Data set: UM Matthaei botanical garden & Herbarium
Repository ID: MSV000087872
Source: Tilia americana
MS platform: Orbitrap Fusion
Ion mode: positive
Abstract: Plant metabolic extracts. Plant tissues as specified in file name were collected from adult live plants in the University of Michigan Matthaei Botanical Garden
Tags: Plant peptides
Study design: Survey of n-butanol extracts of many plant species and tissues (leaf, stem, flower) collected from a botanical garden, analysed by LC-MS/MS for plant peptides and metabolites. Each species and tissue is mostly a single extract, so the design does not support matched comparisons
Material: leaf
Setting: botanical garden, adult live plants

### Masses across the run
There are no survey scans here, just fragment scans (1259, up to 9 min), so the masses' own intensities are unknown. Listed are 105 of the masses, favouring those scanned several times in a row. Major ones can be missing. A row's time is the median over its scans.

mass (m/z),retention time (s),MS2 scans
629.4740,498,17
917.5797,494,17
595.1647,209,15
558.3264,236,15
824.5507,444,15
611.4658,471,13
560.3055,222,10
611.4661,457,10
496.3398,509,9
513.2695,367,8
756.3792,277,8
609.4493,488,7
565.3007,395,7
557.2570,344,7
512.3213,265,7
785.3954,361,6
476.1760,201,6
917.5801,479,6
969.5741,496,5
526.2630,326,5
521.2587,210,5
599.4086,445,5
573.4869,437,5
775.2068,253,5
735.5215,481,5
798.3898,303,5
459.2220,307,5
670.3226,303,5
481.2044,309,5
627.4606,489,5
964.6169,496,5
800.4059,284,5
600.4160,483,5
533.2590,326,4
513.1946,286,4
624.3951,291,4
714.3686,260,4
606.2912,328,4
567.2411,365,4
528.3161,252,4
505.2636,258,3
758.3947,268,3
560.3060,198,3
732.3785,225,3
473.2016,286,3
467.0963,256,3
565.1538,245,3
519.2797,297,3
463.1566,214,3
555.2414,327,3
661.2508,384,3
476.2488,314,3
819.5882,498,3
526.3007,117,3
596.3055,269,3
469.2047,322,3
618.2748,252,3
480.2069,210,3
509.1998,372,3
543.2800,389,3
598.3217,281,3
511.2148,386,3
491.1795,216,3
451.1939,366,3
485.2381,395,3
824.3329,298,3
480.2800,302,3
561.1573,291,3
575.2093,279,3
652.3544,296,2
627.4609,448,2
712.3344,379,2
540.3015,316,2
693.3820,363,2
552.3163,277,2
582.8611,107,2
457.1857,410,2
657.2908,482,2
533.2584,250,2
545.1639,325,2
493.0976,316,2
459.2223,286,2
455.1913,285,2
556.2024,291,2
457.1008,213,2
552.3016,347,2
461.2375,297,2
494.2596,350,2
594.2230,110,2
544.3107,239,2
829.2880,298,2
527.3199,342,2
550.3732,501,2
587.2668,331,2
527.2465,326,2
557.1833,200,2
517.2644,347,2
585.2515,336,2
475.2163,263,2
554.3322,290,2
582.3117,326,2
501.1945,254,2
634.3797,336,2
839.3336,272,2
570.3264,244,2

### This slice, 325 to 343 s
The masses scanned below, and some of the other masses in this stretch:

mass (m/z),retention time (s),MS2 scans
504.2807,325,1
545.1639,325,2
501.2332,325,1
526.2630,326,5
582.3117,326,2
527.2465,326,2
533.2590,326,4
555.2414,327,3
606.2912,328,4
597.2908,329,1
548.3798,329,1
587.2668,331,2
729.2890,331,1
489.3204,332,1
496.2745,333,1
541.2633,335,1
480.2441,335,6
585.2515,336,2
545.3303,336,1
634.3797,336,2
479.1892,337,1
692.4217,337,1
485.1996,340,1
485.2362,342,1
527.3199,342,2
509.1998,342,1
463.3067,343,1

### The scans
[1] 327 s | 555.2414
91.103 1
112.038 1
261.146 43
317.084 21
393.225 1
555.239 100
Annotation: Ion formula probably C25H40NaO12+. This scan alone may not settle the call.
Peak formulas, by exact mass: 261.146: C14H22NaO3+; 317.084: C11H18NaO9+; 555.239: precursor

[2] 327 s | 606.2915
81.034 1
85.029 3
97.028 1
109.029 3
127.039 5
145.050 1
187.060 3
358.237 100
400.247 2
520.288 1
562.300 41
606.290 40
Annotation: Ion formula probably C31H44NO11+.
Peak formulas, by exact mass: 127.039: C6H7O3+; 358.237: C22H32NO3+; 562.300: C30H44NO9+; 606.290: precursor

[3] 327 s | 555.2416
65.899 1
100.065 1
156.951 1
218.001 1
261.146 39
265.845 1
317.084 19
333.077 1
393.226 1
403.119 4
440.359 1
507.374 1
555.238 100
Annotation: Ion formula probably C25H40NaO12+. This scan alone may not settle the call.
Peak formulas, by exact mass: 261.146: C14H22NaO3+; 317.084: C11H18NaO9+; 555.238: precursor

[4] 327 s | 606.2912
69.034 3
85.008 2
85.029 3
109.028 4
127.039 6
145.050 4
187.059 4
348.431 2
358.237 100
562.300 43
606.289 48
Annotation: Ion formula probably C31H44NO11+.
Peak formulas, by exact mass: 109.028: C6H5O2+; 127.039: C6H7O3+; 358.237: C22H32NO3+; 562.300: C30H44NO9+; 606.289: precursor

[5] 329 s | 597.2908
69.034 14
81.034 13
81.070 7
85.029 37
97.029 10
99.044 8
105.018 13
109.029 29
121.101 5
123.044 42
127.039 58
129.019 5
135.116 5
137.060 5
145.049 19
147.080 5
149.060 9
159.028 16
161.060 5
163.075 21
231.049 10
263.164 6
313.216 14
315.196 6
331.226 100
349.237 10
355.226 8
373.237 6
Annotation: Likely formula C30H44O12 ([M+H]+, ion C30H45O12+).
Peak formulas, by exact mass: 69.034: C4H5O+; 81.034: C5H5O+; 81.070: C6H9+; 85.029: C4H5O2+; 97.029: C5H5O2+; 99.044: C5H7O2+; 105.018: C3H5O4+; 109.029: C6H5O2+; 121.101: C9H13+; 123.044: C7H7O2+; 127.039: C6H7O3+; 129.019: C5H5O4+; 135.116: C10H15+; 137.060: C8H9O2+; 145.049: C6H9O4+; 147.080: C10H11O+; 149.060: C9H9O2+; 159.028: C6H7O5+; 161.060: C10H9O2+; 163.075: C10H11O2+; 231.049: C9H11O7+; 263.164: C16H23O3+; 313.216: C21H29O2+; 315.196: C20H27O3+; 331.226: C21H31O3+; 349.237: C21H33O4+; 355.226: C23H31O3+; 373.237: C23H33O4+

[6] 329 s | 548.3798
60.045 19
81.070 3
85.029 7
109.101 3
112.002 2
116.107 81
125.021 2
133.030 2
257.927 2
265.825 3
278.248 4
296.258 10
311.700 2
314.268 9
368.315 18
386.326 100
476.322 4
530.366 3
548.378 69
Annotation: Ion formula probably C28H54NO9+.
Peak formulas, by exact mass: 60.045: C2H6NO+; 85.029: C4H5O2+; 116.107: C6H14NO+; 278.248: C18H32NO+; 296.258: C18H34NO2+; 314.268: C18H36NO3+; 368.315: C22H42NO3+; 386.326: C22H44NO4+; 548.378: precursor

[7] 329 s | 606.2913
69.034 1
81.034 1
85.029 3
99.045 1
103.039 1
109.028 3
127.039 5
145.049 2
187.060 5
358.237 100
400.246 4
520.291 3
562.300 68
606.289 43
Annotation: Ion formula probably C31H44NO11+.
Peak formulas, by exact mass: 127.039: C6H7O3+; 187.060: C8H11O5+; 358.237: C22H32NO3+; 562.300: C30H44NO9+; 606.289: precursor

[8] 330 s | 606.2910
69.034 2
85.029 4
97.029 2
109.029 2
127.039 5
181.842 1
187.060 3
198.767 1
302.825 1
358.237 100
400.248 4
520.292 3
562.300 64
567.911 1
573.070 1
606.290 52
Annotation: Ion formula probably C31H44NO11+.
Peak formulas, by exact mass: 127.039: C6H7O3+; 358.237: C22H32NO3+; 400.248: C24H34NO4+; 562.300: C30H44NO9+; 606.290: precursor

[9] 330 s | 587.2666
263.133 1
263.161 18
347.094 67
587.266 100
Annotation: Ion formula probably C26H44NaO13+.
Peak formulas, by exact mass: 263.161: C14H24NaO3+; 347.094: C12H20NaO10+; 587.266: precursor

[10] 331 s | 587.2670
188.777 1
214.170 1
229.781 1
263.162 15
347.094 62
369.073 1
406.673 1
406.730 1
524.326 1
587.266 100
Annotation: Ion formula probably C26H44NaO13+.
Peak formulas, by exact mass: 263.162: C14H24NaO3+; 347.094: C12H20NaO10+; 587.266: precursor

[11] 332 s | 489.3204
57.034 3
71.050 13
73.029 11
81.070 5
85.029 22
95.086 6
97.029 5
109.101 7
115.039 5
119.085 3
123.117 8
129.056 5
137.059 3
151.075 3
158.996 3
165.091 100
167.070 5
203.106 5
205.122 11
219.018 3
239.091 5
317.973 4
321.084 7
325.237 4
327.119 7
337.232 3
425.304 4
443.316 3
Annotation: Composition C29H45O6+; not identified further. Likely class: Prenol lipids. This scan alone may not settle the call.
Peak formulas, by exact mass: 71.050: C4H7O+; 73.029: C3H5O2+; 81.070: C6H9+; 85.029: C4H5O2+; 95.086: C7H11+; 97.029: C5H5O2+; 109.101: C8H13+; 115.039: C5H7O3+; 123.117: C9H15+; 129.056: C6H9O3+; 165.091: C10H13O2+; 167.070: C9H11O3+; 203.106: C13H15O2+; 205.122: C13H17O2+; 239.091: C12H15O5+

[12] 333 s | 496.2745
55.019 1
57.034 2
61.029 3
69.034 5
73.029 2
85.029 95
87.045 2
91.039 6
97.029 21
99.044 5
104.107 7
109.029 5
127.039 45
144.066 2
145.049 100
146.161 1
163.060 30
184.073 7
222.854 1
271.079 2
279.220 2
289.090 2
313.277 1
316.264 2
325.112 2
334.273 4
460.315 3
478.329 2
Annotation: Likely formula C22H38O11 ([M+NH4]+, ion C22H42NO11+).
Peak formulas, by exact mass: 69.034: C4H5O+; 85.029: C4H5O2+; 91.039: C3H7O3+; 97.029: C5H5O2+; 99.044: C5H7O2+; 109.029: C6H5O2+; 127.039: C6H7O3+; 145.049: C6H9O4+; 163.060: C6H11O5+

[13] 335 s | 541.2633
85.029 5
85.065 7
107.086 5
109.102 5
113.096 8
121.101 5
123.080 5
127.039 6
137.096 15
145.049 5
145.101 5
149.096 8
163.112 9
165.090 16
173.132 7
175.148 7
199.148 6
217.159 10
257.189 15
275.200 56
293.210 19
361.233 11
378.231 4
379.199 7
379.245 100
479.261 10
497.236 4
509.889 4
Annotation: Likely formula C27H40O11 ([M+H]+, ion C27H41O11+). This scan alone may not settle the call.
Peak formulas, by exact mass: 85.029: C4H5O2+; 85.065: C5H9O+; 107.086: C8H11+; 109.102: C8H13+; 113.096: C7H13O+; 121.101: C9H13+; 123.080: C8H11O+; 127.039: C6H7O3+; 137.096: C9H13O+; 145.049: C6H9O4+; 145.101: C11H13+; 149.096: C10H13O+; 163.112: C11H15O+; 165.090: C10H13O2+; 173.132: C13H17+; 175.148: C13H19+; 199.148: C15H19+; 217.159: C15H21O+; 257.189: C18H25O+; 275.200: C18H27O2+; 293.210: C18H29O3+; 497.236: C25H37O10+

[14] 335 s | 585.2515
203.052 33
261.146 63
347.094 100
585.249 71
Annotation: Composition C26H42NaO13+; not identified further.
Peak formulas, by exact mass: 203.052: C6H12NaO6+; 261.146: C14H22NaO3+; 347.094: C12H20NaO10+; 585.249: precursor

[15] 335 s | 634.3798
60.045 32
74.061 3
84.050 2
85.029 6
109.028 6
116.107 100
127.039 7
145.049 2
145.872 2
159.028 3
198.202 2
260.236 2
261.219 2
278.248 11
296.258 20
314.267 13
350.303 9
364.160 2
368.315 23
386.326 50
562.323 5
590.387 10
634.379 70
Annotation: Low-mass fragments fit 127.039 C6H7O3+, 116.107 C6H14NO+, 109.028 C6H5O2+, 85.029 C4H5O2+, 60.045 C2H6NO+. Formula: undetermined. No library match.

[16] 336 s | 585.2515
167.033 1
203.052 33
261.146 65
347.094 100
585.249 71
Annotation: Composition C26H42NaO13+; not identified further.
Peak formulas, by exact mass: 203.052: C6H12NaO6+; 261.146: C14H22NaO3+; 347.094: C12H20NaO10+; 585.249: precursor

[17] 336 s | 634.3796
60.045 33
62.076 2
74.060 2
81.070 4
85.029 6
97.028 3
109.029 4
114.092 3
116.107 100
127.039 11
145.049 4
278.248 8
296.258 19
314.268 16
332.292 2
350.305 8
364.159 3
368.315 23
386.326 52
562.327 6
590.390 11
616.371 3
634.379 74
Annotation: Neutral losses: CO2 to 590.390. Tentative formulas, best first: C31H56NO12+, score 0.84. If right, neutral C31H55NO12, [M+H]+. Under C31H56NO12+: fragment formulas: 590.390 C30H56NO10+, 386.326 C22H44NO4+, 368.315 C22H42NO3+, 350.305 C22H40NO2+, 314.268 C18H36NO3+, 296.258 C18H34NO2+, 278.248 C18H32NO+, 145.049 C6H9O4+, 127.039 C6H7O3+, 116.107 C6H14NO+, 109.029 C6H5O2+, 85.029 C4H5O2+, 60.045 C2H6NO+. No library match.

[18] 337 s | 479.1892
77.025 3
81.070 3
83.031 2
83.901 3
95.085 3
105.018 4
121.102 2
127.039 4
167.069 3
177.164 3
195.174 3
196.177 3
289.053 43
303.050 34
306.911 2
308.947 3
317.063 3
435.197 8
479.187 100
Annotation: Ion formula probably C22H32NaO10+.
Possible structures for C22H32O10 [M+Na]+ (probability): CC1=CC(=O)CC(C)(C)C1C=CC(C)OC1OC(COC(=O)CC(=O)O)C(O)C(O)C1O (in silico) (0.15); other (0.85)
Peak formulas, by exact mass: 81.070: C6H9+; 95.085: C7H11+; 105.018: C3H5O4+; 121.102: C9H13+; 127.039: C6H7O3+; 177.164: C13H21+; 195.174: C13H23O+; 289.053: C9H14NaO9+; 317.063: C14H14NaO7+; 479.187: precursor

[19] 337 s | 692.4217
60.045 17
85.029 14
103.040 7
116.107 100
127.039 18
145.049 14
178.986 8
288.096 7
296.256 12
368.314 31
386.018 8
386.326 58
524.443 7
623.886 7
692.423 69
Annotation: Neutral losses: C12H20O10 to 368.314. Low-mass fragments fit 127.039 C6H7O3+, 116.107 C6H14NO+, 103.040 C4H7O3+, 85.029 C4H5O2+, 60.045 C2H6NO+. Formula: undetermined. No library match.

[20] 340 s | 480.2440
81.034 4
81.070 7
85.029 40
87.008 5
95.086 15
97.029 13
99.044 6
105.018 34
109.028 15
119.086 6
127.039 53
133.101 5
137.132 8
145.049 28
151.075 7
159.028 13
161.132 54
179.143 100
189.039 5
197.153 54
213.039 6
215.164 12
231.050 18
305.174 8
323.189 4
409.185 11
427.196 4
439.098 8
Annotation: Likely formula C21H34O11 ([M+NH4]+, ion C21H38NO11+).
Peak formulas, by exact mass: 81.070: C6H9+; 85.029: C4H5O2+; 87.008: C3H3O3+; 95.086: C7H11+; 97.029: C5H5O2+; 99.044: C5H7O2+; 105.018: C3H5O4+; 109.028: C6H5O2+; 119.086: C9H11+; 127.039: C6H7O3+; 133.101: C10H13+; 137.132: C10H17+; 145.049: C6H9O4+; 151.075: C9H11O2+; 159.028: C6H7O5+; 161.132: C12H17+; 179.143: C12H19O+; 189.039: C7H9O6+; 197.153: C12H21O2+; 213.039: C9H9O6+; 215.164: C12H23O3+; 231.050: C9H11O7+; 305.174: C18H25O4+; 409.185: C21H29O8+

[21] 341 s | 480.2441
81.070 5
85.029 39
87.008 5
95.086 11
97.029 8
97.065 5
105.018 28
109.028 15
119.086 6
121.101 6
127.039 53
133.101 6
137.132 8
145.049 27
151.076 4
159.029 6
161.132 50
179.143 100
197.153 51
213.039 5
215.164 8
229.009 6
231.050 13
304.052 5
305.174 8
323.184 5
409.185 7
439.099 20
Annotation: Likely formula C21H34O11 ([M+NH4]+, ion C21H38NO11+).
Peak formulas, by exact mass: 81.070: C6H9+; 85.029: C4H5O2+; 87.008: C3H3O3+; 95.086: C7H11+; 97.029: C5H5O2+; 97.065: C6H9O+; 105.018: C3H5O4+; 109.028: C6H5O2+; 119.086: C9H11+; 121.101: C9H13+; 127.039: C6H7O3+; 133.101: C10H13+; 137.132: C10H17+; 145.049: C6H9O4+; 151.076: C9H11O2+; 159.029: C6H7O5+; 161.132: C12H17+; 179.143: C12H19O+; 197.153: C12H21O2+; 213.039: C9H9O6+; 215.164: C12H23O3+; 231.050: C9H11O7+; 305.174: C18H25O4+; 323.184: C18H27O5+; 409.185: C21H29O8+

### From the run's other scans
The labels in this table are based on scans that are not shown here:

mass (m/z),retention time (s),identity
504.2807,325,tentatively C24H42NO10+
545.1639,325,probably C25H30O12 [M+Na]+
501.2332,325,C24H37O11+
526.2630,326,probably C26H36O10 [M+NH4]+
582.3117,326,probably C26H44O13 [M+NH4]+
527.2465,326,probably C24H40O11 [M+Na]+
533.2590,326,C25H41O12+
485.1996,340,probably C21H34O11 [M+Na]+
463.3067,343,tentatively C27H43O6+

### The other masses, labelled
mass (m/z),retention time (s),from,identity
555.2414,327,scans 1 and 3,tentatively C25H40NaO12+
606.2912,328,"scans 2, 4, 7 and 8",tentatively C31H44NO11+
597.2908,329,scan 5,probably C30H44O12 [M+H]+
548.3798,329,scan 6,tentatively C28H54NO9+
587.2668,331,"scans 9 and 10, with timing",probably [M+Na]+ of the molecule that gives 582.3117 (C26H44O13)
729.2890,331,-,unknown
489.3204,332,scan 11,probably C29H45O6+
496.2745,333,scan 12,probably C22H38O11 [M+NH4]+
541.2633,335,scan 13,probably C27H40O11 [M+H]+
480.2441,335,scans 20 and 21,probably C21H34O11 [M+NH4]+
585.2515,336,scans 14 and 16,C26H42NaO13+
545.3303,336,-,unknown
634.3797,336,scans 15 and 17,unknown
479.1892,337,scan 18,tentatively C22H32NaO10+
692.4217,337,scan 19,unknown
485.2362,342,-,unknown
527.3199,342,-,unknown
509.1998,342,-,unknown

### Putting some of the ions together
- At 326 s, 2 masses probably come from one molecule, C26H44O13: 582.3117 [M+NH4]+ and 587.2668 [M+Na]+.